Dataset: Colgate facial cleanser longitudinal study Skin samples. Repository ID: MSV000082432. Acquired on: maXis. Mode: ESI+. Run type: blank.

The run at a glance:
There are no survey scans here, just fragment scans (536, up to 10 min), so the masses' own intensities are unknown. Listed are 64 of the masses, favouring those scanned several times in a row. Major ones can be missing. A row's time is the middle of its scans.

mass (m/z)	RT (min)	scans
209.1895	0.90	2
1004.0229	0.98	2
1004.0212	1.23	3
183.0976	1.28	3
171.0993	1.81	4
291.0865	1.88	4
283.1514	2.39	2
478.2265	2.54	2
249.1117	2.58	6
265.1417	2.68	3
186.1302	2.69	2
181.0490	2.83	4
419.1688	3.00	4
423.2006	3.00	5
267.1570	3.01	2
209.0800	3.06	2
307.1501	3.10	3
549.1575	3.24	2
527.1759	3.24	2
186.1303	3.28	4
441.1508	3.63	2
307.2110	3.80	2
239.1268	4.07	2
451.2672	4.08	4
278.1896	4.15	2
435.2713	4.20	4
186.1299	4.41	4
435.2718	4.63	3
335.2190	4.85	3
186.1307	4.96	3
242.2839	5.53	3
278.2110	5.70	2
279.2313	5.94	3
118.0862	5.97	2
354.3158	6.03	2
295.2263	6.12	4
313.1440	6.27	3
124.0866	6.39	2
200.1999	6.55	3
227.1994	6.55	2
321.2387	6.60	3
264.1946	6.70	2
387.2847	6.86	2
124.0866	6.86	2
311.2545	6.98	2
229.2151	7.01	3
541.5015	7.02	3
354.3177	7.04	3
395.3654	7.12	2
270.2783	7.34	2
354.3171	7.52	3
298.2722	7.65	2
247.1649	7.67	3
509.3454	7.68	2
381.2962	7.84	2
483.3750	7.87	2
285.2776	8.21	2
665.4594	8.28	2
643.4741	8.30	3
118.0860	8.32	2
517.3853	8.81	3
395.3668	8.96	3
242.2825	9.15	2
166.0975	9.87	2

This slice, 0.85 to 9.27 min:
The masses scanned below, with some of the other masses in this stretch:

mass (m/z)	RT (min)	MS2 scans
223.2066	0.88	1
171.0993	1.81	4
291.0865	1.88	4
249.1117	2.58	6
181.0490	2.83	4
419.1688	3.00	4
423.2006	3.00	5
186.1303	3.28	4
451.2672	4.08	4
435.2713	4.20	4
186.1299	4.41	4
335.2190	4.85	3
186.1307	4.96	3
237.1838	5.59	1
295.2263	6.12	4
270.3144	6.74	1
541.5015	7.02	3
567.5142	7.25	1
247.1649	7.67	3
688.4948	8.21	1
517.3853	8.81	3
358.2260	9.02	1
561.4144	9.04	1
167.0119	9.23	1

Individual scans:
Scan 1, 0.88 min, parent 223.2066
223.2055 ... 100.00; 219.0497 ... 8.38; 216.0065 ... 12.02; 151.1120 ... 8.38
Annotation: Tentative composition C15H27O+. This scan alone may not settle the call.

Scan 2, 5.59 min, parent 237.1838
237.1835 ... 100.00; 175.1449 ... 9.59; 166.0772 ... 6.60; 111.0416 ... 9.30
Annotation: Tentative composition C15H25O2+. This scan alone may not settle the call.

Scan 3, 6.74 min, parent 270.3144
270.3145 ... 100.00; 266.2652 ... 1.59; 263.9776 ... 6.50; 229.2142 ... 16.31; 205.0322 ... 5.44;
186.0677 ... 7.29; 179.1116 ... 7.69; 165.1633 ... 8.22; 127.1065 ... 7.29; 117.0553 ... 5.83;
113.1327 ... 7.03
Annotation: Tentative composition C18H40N+.

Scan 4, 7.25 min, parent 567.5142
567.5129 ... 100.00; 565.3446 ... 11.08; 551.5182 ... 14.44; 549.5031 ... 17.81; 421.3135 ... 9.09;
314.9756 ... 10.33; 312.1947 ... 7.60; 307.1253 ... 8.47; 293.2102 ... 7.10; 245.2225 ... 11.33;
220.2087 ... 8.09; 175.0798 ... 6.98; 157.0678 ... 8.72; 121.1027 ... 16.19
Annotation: Losses from the precursor: H2O to 549.5031.

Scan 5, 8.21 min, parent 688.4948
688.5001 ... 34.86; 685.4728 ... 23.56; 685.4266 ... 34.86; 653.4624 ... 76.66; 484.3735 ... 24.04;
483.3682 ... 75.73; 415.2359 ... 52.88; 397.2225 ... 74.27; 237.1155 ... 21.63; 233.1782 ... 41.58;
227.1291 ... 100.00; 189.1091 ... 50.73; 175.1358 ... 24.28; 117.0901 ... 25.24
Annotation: Tentative composition C37H70NO10+. This scan alone may not settle the call. Confidence 0.85.

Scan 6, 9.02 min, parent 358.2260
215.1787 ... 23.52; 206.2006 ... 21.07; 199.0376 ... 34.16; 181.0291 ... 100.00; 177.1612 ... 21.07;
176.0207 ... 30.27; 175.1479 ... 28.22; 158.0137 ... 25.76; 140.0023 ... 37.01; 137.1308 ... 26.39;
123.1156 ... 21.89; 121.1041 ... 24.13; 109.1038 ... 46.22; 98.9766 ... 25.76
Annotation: Unassigned.

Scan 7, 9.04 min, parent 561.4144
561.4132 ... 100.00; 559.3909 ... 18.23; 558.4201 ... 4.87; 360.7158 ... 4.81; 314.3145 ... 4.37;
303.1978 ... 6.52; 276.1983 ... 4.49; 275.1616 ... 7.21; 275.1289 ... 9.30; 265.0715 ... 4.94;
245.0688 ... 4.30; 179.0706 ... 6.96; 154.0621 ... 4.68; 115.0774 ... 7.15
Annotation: Tentative composition C34H57O6+. This scan alone may not settle the call.

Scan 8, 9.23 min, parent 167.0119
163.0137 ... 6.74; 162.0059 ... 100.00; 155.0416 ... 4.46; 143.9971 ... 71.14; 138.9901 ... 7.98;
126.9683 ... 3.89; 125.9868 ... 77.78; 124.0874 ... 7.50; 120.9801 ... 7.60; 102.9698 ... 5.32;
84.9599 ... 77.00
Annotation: Likely inorganic or metal-containing ion. Confidence 0.80.

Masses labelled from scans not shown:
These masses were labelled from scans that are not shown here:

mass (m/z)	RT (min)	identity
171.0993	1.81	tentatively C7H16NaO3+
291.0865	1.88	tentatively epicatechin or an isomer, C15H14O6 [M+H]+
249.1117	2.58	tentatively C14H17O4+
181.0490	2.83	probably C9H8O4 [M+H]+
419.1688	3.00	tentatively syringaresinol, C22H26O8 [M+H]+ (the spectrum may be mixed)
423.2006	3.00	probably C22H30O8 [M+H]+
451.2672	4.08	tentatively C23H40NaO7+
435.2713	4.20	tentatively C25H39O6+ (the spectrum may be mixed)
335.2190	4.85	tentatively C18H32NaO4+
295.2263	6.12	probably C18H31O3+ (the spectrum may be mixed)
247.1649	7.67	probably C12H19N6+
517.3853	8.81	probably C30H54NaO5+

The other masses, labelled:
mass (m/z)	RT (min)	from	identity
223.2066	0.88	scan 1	tentatively C15H27O+
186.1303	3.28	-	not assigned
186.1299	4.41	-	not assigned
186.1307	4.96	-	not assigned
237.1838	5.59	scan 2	tentatively C15H25O2+
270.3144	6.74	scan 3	tentatively C18H40N+
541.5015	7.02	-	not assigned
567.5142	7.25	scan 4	not assigned
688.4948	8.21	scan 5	tentatively C37H70NO10+
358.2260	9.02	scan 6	not assigned
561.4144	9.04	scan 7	tentatively C34H57O6+
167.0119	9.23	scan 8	probably an inorganic or metal-containing ion